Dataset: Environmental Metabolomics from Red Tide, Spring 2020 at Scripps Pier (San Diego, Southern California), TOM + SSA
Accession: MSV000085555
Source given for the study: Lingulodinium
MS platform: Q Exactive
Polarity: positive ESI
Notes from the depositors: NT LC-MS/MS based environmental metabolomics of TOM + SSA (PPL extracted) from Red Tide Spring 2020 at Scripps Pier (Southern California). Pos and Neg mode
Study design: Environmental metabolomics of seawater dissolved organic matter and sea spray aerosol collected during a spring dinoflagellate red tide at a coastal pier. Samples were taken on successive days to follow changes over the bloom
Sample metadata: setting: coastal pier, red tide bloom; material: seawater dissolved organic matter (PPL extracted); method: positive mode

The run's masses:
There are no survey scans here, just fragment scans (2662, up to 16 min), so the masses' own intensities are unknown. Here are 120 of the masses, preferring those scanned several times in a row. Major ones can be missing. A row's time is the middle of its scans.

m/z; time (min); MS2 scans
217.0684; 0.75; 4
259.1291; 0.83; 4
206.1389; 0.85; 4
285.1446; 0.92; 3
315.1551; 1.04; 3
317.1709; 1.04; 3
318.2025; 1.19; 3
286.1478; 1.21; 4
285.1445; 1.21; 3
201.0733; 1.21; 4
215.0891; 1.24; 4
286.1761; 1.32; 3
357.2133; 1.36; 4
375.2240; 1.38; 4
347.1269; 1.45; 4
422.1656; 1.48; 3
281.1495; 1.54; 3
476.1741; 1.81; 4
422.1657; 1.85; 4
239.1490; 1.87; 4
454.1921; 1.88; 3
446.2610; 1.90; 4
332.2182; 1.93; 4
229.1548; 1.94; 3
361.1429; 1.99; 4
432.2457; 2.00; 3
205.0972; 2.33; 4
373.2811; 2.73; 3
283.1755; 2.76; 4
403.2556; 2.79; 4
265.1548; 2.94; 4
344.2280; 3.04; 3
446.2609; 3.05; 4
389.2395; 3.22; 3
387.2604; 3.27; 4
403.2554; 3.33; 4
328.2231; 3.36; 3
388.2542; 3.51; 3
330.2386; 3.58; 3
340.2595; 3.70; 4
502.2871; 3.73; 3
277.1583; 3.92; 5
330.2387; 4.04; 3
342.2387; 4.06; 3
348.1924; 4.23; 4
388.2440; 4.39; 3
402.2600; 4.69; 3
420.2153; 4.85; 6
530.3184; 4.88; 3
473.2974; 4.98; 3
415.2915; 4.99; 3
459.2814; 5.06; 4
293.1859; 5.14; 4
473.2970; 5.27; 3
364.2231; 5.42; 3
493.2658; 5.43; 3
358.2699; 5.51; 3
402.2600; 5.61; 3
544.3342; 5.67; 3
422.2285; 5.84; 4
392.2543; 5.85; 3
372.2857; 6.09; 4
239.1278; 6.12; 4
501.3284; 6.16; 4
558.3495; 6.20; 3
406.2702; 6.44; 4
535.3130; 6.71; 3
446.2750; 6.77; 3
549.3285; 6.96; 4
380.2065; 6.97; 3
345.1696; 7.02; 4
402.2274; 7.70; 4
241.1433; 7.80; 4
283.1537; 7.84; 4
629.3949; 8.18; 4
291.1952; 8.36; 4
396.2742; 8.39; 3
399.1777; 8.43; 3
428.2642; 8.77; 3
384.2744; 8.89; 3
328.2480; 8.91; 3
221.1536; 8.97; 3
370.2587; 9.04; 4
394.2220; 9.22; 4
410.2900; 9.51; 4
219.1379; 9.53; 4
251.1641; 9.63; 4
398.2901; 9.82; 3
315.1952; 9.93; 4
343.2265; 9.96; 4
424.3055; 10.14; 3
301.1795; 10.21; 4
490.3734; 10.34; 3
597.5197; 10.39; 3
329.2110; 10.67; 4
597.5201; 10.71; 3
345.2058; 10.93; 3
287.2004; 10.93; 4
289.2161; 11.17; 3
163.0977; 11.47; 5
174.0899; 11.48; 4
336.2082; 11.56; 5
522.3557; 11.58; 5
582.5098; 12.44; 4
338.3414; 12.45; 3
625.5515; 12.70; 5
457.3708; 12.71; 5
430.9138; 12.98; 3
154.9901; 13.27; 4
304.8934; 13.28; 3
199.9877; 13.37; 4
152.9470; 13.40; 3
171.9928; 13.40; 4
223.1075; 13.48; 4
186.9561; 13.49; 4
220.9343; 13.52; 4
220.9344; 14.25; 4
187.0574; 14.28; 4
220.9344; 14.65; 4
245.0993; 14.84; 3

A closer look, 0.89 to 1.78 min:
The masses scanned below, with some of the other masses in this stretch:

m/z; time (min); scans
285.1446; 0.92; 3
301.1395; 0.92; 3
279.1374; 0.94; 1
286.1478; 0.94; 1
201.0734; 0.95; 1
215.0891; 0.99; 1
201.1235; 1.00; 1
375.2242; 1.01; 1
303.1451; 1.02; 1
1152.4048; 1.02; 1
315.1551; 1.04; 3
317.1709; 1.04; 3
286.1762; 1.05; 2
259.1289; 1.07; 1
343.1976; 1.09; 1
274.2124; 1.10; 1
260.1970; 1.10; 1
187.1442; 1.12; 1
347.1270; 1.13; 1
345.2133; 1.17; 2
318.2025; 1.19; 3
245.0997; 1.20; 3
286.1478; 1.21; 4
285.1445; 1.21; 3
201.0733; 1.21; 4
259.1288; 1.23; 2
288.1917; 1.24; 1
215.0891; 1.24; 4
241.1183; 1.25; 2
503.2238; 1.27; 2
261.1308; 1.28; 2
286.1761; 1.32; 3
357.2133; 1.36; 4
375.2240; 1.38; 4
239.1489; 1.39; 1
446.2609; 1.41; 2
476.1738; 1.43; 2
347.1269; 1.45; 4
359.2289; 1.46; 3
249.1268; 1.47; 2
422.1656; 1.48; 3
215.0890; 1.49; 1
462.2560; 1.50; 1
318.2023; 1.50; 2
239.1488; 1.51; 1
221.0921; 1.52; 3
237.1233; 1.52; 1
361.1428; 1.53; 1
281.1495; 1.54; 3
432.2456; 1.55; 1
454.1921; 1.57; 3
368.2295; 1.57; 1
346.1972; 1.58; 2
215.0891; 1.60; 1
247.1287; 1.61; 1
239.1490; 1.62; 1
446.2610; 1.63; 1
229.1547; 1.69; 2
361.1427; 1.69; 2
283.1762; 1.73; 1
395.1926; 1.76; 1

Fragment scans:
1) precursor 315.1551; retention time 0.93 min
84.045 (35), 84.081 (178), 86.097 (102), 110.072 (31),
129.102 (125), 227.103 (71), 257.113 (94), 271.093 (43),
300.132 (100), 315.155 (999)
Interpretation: Ion C14H23N2O6+; neutral C14H22N2O6, RDBE 5; structure open.
Peak formulas, by exact mass: 84.045 C4H6NO+; 84.081 C5H10N+; 86.097 C5H12N+; 129.102 C6H13N2O+; 227.103 C10H15N2O4+; 257.113 C11H17N2O5+; 271.093 C11H15N2O6+; 300.132 C13H20N2O6+•; 315.155 precursor

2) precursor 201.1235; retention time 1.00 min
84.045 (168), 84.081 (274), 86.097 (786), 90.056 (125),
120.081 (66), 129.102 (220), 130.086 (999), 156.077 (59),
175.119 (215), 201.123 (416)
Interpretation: Ion formula C9H17N2O3+; adduct and structure open.
Peak formulas, by exact mass: 84.045 C4H6NO+; 84.081 C5H10N+; 86.097 C5H12N+; 90.056 C3H8NO2+; 129.102 C6H13N2O+; 130.086 C6H12NO2+; 201.123 precursor

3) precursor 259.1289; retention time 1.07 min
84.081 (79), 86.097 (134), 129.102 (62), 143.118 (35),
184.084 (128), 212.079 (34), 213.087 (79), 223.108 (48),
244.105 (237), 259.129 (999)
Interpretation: C11H19N2O5+; most likely C11H18N2O5 as [M+H]+. No structure assigned.
Peak formulas, by exact mass: 84.081 C5H10N+; 86.097 C5H12N+; 129.102 C6H13N2O+; 143.118 C7H15N2O+; 184.084 C8H12N2O3+•; 212.079 C9H12N2O4+•; 213.087 C9H13N2O4+; 223.108 C11H15N2O3+; 244.105 C10H16N2O5+•; 259.129 precursor

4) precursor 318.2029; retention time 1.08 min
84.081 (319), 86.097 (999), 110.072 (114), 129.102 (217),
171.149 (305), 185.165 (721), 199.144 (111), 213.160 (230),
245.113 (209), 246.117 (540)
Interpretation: C14H28N3O5+; most likely C14H27N3O5 as [M+H]+. No structure assigned.
Peak formulas, by exact mass: 84.081 C5H10N+; 86.097 C5H12N+; 110.072 C5H8N3+; 129.102 C6H13N2O+; 171.149 C9H19N2O+; 185.165 C10H21N2O+; 199.144 C10H19N2O2+; 213.160 C11H21N2O2+; 245.113 C10H17N2O5+

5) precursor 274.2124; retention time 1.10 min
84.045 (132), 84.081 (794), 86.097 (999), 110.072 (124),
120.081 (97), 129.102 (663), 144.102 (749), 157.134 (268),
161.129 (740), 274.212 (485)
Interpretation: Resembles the [M+H]+ spectrum of isoleucyl-lysine (CCC(C)C(N)C(=O)NC(CCCCN)C(=O)O, m/z 260.1969); the precursor differs by +CH2. (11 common, 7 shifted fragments) Ion C13H28N3O3+, neutral C13H27N3O3. The formula is firmer than the structure.
Peak formulas, by exact mass: 84.045 C4H6NO+; 84.081 C5H10N+; 86.097 C5H12N+; 129.102 C6H13N2O+; 144.102 C7H14NO2+; 157.134 C8H17N2O+; 161.129 C7H17N2O2+; 274.212 precursor

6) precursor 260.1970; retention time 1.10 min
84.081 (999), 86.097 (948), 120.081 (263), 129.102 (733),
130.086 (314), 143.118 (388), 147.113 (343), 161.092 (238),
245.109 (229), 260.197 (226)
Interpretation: C12H26N3O3+; most likely C12H25N3O3 as [M+H]+. No structure assigned. Likely class: Carboxylic acids and derivatives.
Peak formulas, by exact mass: 84.081 C5H10N+; 86.097 C5H12N+; 129.102 C6H13N2O+; 130.086 C6H12NO2+; 143.118 C7H15N2O+; 147.113 C6H15N2O2+; 161.092 C6H13N2O3+; 260.197 precursor

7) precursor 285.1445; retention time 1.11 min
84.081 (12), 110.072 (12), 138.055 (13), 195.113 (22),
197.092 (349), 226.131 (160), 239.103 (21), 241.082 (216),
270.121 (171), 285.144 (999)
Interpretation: Putatively Palythene (C13H20N2O5, [M+H]+): CC=CNC1=C(OC)C(=NCC(=O)O)CC(O)(CO)C1 The spectrum does not separate it from CCC=NC1=C(OC)C(=NCC(=O)O)CC(O)(CO)C1. Belongs to Carboxylic acids and derivatives.
Peak formulas, by exact mass: 138.055 C7H8NO2+; 195.113 C10H15N2O2+; 197.092 C9H13N2O3+; 226.131 C11H18N2O3+•; 239.103 C11H15N2O4+; 241.082 C10H13N2O5+; 270.121 C12H18N2O5+•; 285.144 precursor

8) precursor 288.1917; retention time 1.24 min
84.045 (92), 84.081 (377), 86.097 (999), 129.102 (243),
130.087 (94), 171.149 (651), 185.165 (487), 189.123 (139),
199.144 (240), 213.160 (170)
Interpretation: C13H26N3O4+; most likely C13H25N3O4 as [M+H]+. No structure assigned. Likely class: Polypeptides.
Peak formulas, by exact mass: 84.045 C4H6NO+; 84.081 C5H10N+; 86.097 C5H12N+; 129.102 C6H13N2O+; 130.087 C6H12NO2+; 171.149 C9H19N2O+; 185.165 C10H21N2O+; 189.123 C8H17N2O3+; 199.144 C10H19N2O2+; 213.160 C11H21N2O2+

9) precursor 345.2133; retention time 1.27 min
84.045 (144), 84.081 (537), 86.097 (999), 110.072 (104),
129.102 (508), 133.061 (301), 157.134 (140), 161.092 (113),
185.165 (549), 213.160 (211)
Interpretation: C15H29N4O5+; most likely C15H28N4O5 as [M+H]+. No structure assigned.
Chance of each structure for C15H28N4O5 [M+H]+: 10% CC(C)CC(N)C(=O)NC(C)C(=O)NC(C)C(=O)NC(C)C(=O)O; 90% something else
Peak formulas, by exact mass: 84.045 C4H6NO+; 84.081 C5H10N+; 86.097 C5H12N+; 110.072 C5H8N3+; 129.102 C6H13N2O+; 133.061 C4H9N2O3+; 157.134 C8H17N2O+; 161.092 C6H13N2O3+; 185.165 C10H21N2O+; 213.160 C11H21N2O2+

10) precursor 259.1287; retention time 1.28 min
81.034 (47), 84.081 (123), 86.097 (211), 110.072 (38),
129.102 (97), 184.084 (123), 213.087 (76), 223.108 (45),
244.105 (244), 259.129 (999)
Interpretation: Ion formula C11H19N2O5+; adduct and structure open.
Peak formulas, by exact mass: 81.034 C5H5O+; 84.081 C5H10N+; 86.097 C5H12N+; 129.102 C6H13N2O+; 184.084 C8H12N2O3+•; 213.087 C9H13N2O4+; 223.108 C11H15N2O3+; 244.105 C10H16N2O5+•; 259.129 precursor

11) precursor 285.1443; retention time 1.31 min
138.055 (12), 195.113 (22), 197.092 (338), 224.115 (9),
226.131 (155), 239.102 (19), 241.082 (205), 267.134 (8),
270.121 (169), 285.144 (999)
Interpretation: [M+H]+, C13H20N2O5, CC=CNC1=C(OC)C(=NCC(=O)O)CC(O)(CO)C1, Palythene [level 2] Alternative with the same formula: CCC=NC1=C(OC)C(=NCC(=O)O)CC(O)(CO)C1. (Carboxylic acids and derivatives).
Peak formulas, by exact mass: 138.055 C7H8NO2+; 195.113 C10H15N2O2+; 197.092 C9H13N2O3+; 226.131 C11H18N2O3+•; 239.102 C11H15N2O4+; 241.082 C10H13N2O5+; 267.134 C13H19N2O4+; 270.121 C12H18N2O5+•; 285.144 precursor

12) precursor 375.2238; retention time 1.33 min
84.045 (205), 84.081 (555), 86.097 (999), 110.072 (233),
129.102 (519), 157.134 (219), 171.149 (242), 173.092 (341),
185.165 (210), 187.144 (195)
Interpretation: C16H31N4O6+; most likely C16H30N4O6 as [M+H]+. No structure assigned.
Peak formulas, by exact mass: 84.045 C4H6NO+; 84.081 C5H10N+; 86.097 C5H12N+; 110.072 C5H8N3+; 129.102 C6H13N2O+; 157.134 C8H17N2O+; 171.149 C9H19N2O+; 173.092 C7H13N2O3+; 185.165 C10H21N2O+; 187.144 C9H19N2O2+

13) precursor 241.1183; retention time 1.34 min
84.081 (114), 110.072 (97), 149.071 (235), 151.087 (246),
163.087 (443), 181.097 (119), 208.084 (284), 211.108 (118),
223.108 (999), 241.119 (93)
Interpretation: C11H17N2O4+; most likely C11H16N2O4 as [M+H]+. No structure assigned. Likely class: Benzene and substituted derivatives.
Peak formulas, by exact mass: 84.081 C5H10N+; 149.071 C8H9N2O+; 151.087 C8H11N2O+; 163.087 C9H11N2O+; 181.097 C9H13N2O2+; 208.084 C10H12N2O3+•; 211.108 C10H15N2O3+; 223.108 C11H15N2O3+; 241.119 precursor

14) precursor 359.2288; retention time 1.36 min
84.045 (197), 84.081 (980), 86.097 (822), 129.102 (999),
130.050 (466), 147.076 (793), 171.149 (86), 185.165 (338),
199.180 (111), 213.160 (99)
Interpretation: C16H31N4O5+; most likely C16H30N4O5 as [M+H]+. No structure assigned.
Peak formulas, by exact mass: 84.045 C4H6NO+; 84.081 C5H10N+; 86.097 C5H12N+; 129.102 C6H13N2O+; 130.050 C5H8NO3+; 147.076 C5H11N2O3+; 171.149 C9H19N2O+; 185.165 C10H21N2O+; 199.180 C11H23N2O+; 213.160 C11H21N2O2+

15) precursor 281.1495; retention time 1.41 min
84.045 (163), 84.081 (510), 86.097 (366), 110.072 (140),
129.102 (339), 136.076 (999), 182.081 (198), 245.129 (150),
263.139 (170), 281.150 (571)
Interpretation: C14H21N2O4+; most likely C14H20N2O4 as [M+H]+. No structure assigned. Likely class: Carboxylic acids and derivatives.
Peak formulas, by exact mass: 84.045 C4H6NO+; 84.081 C5H10N+; 86.097 C5H12N+; 129.102 C6H13N2O+; 136.076 C8H10NO+; 182.081 C9H12NO3+; 245.129 C14H17N2O2+; 263.139 C14H19N2O3+; 281.150 precursor

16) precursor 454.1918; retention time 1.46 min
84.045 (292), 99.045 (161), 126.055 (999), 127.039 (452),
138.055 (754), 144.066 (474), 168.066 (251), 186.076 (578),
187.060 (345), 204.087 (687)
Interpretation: C18H32NO12+; most likely C18H31NO12 as [M+H]+. No structure assigned. Likely class: Organooxygen compounds.
Peak formulas, by exact mass: 84.045 C4H6NO+; 99.045 C5H7O2+; 126.055 C6H8NO2+; 127.039 C6H7O3+; 138.055 C7H8NO2+; 144.066 C6H10NO3+; 168.066 C8H10NO3+; 186.076 C8H12NO4+; 187.060 C8H11O5+; 204.087 C8H14NO5+

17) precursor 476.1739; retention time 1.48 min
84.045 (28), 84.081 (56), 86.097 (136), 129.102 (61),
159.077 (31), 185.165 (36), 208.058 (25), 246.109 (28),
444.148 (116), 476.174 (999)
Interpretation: Ion formula probably C18H31NNaO12+.
Peak formulas, by exact mass: 84.045 C4H6NO+; 84.081 C5H10N+; 86.097 C5H12N+; 208.058 C8H11NNaO4+; 444.148 C17H27NNaO11+; 476.174 precursor

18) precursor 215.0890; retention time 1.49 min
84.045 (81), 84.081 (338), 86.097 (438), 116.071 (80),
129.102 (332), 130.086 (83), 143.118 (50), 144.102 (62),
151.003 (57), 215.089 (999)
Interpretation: By mass alone: 84.081 C5H10N+, 84.045 C4H6NO+. Formula: undetermined. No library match.

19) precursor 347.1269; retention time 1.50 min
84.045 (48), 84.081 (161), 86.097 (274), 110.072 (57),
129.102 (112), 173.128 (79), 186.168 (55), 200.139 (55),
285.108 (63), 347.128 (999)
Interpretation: By mass alone: 173.128 C8H17N2O2+, 129.102 C6H13N2O+, 110.072 C5H8N3+, 86.097 C5H12N+, 84.081 C5H10N+, 84.045 C4H6NO+. Candidate ion formulas, none certain: C14H23N2O6S+ 0.42. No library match.

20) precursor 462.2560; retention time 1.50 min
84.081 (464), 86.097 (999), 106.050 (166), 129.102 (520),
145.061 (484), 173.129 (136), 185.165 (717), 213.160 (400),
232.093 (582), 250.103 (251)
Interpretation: C19H36N5O8+; most likely C19H35N5O8 as [M+H]+. No structure assigned. Likely class: Polypeptides.
Peak formulas, by exact mass: 84.081 C5H10N+; 86.097 C5H12N+; 106.050 C3H8NO3+; 129.102 C6H13N2O+; 145.061 C5H9N2O3+; 173.129 C8H17N2O2+; 185.165 C10H21N2O+; 213.160 C11H21N2O2+; 232.093 C8H14N3O5+; 250.103 C8H16N3O6+

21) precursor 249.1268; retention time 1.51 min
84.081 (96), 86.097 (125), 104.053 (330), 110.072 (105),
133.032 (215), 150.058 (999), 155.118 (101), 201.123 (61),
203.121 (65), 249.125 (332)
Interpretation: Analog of Glycyl-dl-methionine (CSCCC(NC(=O)CN)C(=O)O); mass difference +42.0470, +C3H6. (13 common, 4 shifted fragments) Likely C10H20N2O3S, observed as [M+H]+. The formula is firmer than the structure.
Peak formulas, by exact mass: 84.081 C5H10N+; 86.097 C5H12N+; 104.053 C4H10NS+; 133.032 C5H9O2S+; 150.058 C5H12NO2S+; 155.118 C8H15N2O+; 201.123 C9H17N2O3+; 203.121 C9H19N2OS+; 249.125 precursor

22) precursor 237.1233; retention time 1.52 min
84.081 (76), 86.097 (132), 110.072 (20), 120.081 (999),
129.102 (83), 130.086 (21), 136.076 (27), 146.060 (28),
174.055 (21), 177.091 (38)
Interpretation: Ion formula C12H17N2O3+; adduct and structure open. Likely class: Carboxylic acids and derivatives. Possibly formed in the source.
Peak formulas, by exact mass: 84.081 C5H10N+; 86.097 C5H12N+; 129.102 C6H13N2O+

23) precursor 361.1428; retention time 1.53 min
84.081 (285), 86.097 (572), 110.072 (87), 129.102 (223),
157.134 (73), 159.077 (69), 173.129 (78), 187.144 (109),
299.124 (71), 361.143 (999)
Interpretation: By mass alone: 173.129 C8H17N2O2+, 159.077 C6H11N2O3+, 157.134 C8H17N2O+, 129.102 C6H13N2O+, 110.072 C5H8N3+, 86.097 C5H12N+, 84.081 C5H10N+. Candidate ion formulas, none certain: C15H25N2O6S+ 0.50. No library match.

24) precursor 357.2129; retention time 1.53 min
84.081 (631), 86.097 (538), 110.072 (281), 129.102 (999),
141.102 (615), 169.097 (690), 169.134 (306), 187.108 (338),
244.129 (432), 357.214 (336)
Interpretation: This mass peaks at the same time as that of scan 12, and together they fit one molecule, C16H30N4O6, as [M+H]+ there and [M+H-H2O]+ here. That would make the ion C16H29N4O5+.
Peak formulas, by exact mass: 84.081 C5H10N+; 86.097 C5H12N+; 110.072 C5H8N3+; 129.102 C6H13N2O+; 141.102 C7H13N2O+; 169.097 C8H13N2O2+; 169.134 C9H17N2O+; 187.108 C8H15N2O3+; 244.129 C10H18N3O4+; 357.214 precursor

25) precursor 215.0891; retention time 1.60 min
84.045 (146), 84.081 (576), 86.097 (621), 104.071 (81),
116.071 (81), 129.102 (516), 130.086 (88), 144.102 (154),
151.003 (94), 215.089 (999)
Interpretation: By mass alone: 104.071 C4H10NO2+, 84.081 C5H10N+, 84.045 C4H6NO+. Formula: undetermined. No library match.

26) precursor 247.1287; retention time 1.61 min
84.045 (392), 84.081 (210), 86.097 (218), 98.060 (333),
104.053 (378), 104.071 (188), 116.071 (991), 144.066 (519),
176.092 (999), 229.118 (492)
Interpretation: C10H19N2O5+; most likely C10H18N2O5 as [M+H]+. No structure assigned. Likely class: Carboxylic acids and derivatives.
Peak formulas, by exact mass: 84.045 C4H6NO+; 84.081 C5H10N+; 86.097 C5H12N+; 98.060 C5H8NO+; 104.071 C4H10NO2+; 116.071 C5H10NO2+; 144.066 C6H10NO3+; 176.092 C7H14NO4+; 229.118 C10H17N2O4+

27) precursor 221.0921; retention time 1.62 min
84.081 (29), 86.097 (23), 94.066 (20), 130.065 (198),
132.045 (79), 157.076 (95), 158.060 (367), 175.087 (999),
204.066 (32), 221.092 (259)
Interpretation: [M+H]+ of C11H12N2O3; best candidate, uncertain: Oxindolylalanine, NC(CC1C(=O)Nc2ccccc21)C(=O)O. Likely class: Indoles and derivatives.
Chance of each structure for C11H12N2O3 [M+H]+: 64% Oxindolylalanine, NC(CC1C(=O)Nc2ccccc21)C(=O)O; 4% O=C(O)C1CC2c3ccccc3NOC2N1; 4% 2-(3-amino-2-oxo-3,4-dihydro-1H-quinolin-4-yl)acetic acid, NC1C(=O)Nc2ccccc2C1CC(=O)O; 3% O=C(O)C1CC2(O)c3ccccc3NC2N1; 25% something else
Peak formulas, by exact mass: 130.065 C9H8N+; 132.045 C8H6NO+; 157.076 C10H9N2+; 158.060 C10H8NO+; 175.087 C10H11N2O+; 221.092 precursor

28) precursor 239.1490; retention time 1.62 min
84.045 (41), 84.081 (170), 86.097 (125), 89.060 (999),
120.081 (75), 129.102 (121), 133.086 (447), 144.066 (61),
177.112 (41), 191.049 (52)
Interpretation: By mass alone: 133.086 C6H13O3+, 129.102 C6H13N2O+, 89.060 C4H9O2+, 86.097 C5H12N+, 84.081 C5H10N+. Formula: undetermined. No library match.

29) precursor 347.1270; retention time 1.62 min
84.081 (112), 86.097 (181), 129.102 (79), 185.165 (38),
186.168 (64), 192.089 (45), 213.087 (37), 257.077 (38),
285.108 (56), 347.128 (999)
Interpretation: Candidate ion formulas, none certain: C14H23N2O6S+ 0.68. The first would be C14H22N2O6S as [M+H]+. Under C14H23N2O6S+: peaks explained: 285.108 C12H17N2O6+, 257.077 C10H13N2O6+, 213.087 C9H13N2O4+, 185.165 C10H21N2O+, 129.102 C6H13N2O+, 86.097 C5H12N+, 84.081 C5H10N+. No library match.

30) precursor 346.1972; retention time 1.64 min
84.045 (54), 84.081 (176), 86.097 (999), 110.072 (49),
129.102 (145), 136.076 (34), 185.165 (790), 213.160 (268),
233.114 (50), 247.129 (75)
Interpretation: C15H28N3O6+; most likely C15H27N3O6 as [M+H]+. No structure assigned.
Peak formulas, by exact mass: 84.045 C4H6NO+; 84.081 C5H10N+; 86.097 C5H12N+; 110.072 C5H8N3+; 129.102 C6H13N2O+; 185.165 C10H21N2O+; 213.160 C11H21N2O2+; 233.114 C9H17N2O5+; 247.129 C10H19N2O5+

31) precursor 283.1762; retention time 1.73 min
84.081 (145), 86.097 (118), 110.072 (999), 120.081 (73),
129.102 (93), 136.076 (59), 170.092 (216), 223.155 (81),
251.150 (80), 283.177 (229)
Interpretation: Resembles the [M+H]+ spectrum of Histidinyl-Leucine (CC(C)CC(NC(=O)C(N)Cc1c[nH]cn1)C(=O)O, m/z 269.1608); the precursor differs by +CH2. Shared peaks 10, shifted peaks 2. Ion C13H23N4O3+, neutral C13H22N4O3. Most simply one more CH2 (methylated form or homolog), position undetermined. The scaffold is a hypothesis.
Peak formulas, by exact mass: 84.081 C5H10N+; 86.097 C5H12N+; 110.072 C5H8N3+; 129.102 C6H13N2O+; 136.076 C8H10NO+; 170.092 C7H12N3O2+; 223.155 C11H19N4O+; 251.150 C12H19N4O2+; 283.177 precursor

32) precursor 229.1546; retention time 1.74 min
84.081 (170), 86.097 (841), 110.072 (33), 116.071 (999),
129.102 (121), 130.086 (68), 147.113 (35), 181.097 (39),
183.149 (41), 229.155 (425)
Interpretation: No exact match. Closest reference: Leu-Glu, CC(C)CC(N)C(=O)NC(CCC(=O)O)C(=O)O ([M+H]+ 261.1445), shifted by -31.9898 (-O2). (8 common, 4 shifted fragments) That gives C11H20N2O3 ([M+H]+). The formula is firmer than the structure.
Peak formulas, by exact mass: 84.081 C5H10N+; 86.097 C5H12N+; 116.071 C5H10NO2+; 129.102 C6H13N2O+; 130.086 C6H12NO2+; 147.113 C6H15N2O2+; 183.149 C10H19N2O+; 229.155 precursor

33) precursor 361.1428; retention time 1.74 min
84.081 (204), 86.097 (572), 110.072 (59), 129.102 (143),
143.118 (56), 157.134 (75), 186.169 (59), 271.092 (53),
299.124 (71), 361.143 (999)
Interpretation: By mass alone: 157.134 C8H17N2O+, 143.118 C7H15N2O+, 129.102 C6H13N2O+, 110.072 C5H8N3+, 86.097 C5H12N+, 84.081 C5H10N+. Candidate ion formulas, none certain: C15H25N2O6S+ 0.37. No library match.

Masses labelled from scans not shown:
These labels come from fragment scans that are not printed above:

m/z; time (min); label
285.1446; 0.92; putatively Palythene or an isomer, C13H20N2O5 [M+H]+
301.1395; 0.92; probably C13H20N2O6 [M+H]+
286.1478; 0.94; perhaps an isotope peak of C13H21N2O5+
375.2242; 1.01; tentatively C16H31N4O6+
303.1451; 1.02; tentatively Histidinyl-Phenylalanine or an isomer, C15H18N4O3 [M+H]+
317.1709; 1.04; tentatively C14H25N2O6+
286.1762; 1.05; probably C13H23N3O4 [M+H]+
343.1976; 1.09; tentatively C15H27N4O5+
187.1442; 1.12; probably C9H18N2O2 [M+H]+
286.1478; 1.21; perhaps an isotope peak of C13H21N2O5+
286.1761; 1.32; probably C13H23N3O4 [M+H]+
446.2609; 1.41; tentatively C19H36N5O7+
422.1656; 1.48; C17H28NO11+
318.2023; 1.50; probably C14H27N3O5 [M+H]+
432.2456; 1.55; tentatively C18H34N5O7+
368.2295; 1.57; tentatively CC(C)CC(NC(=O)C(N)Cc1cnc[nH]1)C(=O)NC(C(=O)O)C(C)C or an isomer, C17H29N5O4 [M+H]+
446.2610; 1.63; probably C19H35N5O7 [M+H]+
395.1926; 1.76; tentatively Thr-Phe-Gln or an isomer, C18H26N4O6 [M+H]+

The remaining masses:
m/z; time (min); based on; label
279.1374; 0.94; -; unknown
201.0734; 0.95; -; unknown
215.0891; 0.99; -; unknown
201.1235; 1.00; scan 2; C9H17N2O3+
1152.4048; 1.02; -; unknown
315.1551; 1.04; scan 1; C14H23N2O6+
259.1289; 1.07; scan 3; probably C11H18N2O5 [M+H]+
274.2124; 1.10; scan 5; probably C13H27N3O3 [M+H]+
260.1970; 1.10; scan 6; probably C12H25N3O3 [M+H]+
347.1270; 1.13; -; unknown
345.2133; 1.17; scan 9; probably C15H28N4O5 [M+H]+
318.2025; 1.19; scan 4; probably C14H27N3O5 [M+H]+
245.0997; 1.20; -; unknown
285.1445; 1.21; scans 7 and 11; putatively Palythene or an isomer, C13H20N2O5 [M+H]+
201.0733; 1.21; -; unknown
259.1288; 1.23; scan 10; C11H19N2O5+
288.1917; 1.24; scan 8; probably C13H25N3O4 [M+H]+
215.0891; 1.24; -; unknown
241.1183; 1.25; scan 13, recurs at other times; probably C11H16N2O4 [M+H]+ (perhaps background, or a peak's tail)
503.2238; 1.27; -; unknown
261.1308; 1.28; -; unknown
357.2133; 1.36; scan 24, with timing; probably [M+H-H2O]+ of the molecule that gives 375.2240 (C16H30N4O6)
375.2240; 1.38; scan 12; probably C16H30N4O6 [M+H]+
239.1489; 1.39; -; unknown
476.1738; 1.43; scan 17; tentatively C18H31NNaO12+
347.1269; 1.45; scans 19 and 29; unknown
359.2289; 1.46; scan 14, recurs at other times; probably C16H30N4O5 [M+H]+ (perhaps background, or a peak's tail)
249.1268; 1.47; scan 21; probably C10H20N2O3S [M+H]+
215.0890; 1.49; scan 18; unknown
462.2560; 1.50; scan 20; probably C19H35N5O8 [M+H]+
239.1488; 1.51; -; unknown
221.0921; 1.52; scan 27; tentatively Oxindolylalanine, C11H12N2O3 [M+H]+
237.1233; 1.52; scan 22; C12H17N2O3+
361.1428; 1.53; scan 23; unknown
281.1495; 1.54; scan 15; probably C14H20N2O4 [M+H]+
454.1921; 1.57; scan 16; probably C18H31NO12 [M+H]+
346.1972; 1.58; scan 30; probably C15H27N3O6 [M+H]+
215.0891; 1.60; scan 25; unknown
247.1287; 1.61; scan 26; probably C10H18N2O5 [M+H]+
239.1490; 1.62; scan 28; unknown
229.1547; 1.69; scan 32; probably C11H20N2O3 [M+H]+
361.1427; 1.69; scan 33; unknown
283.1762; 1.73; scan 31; probably C13H22N4O3 [M+H]+

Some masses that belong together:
- At 1.38 min, 2 masses probably come from one molecule, C16H30N4O6: 375.2240 [M+H]+ and 357.2133 [M+H-H2O]+.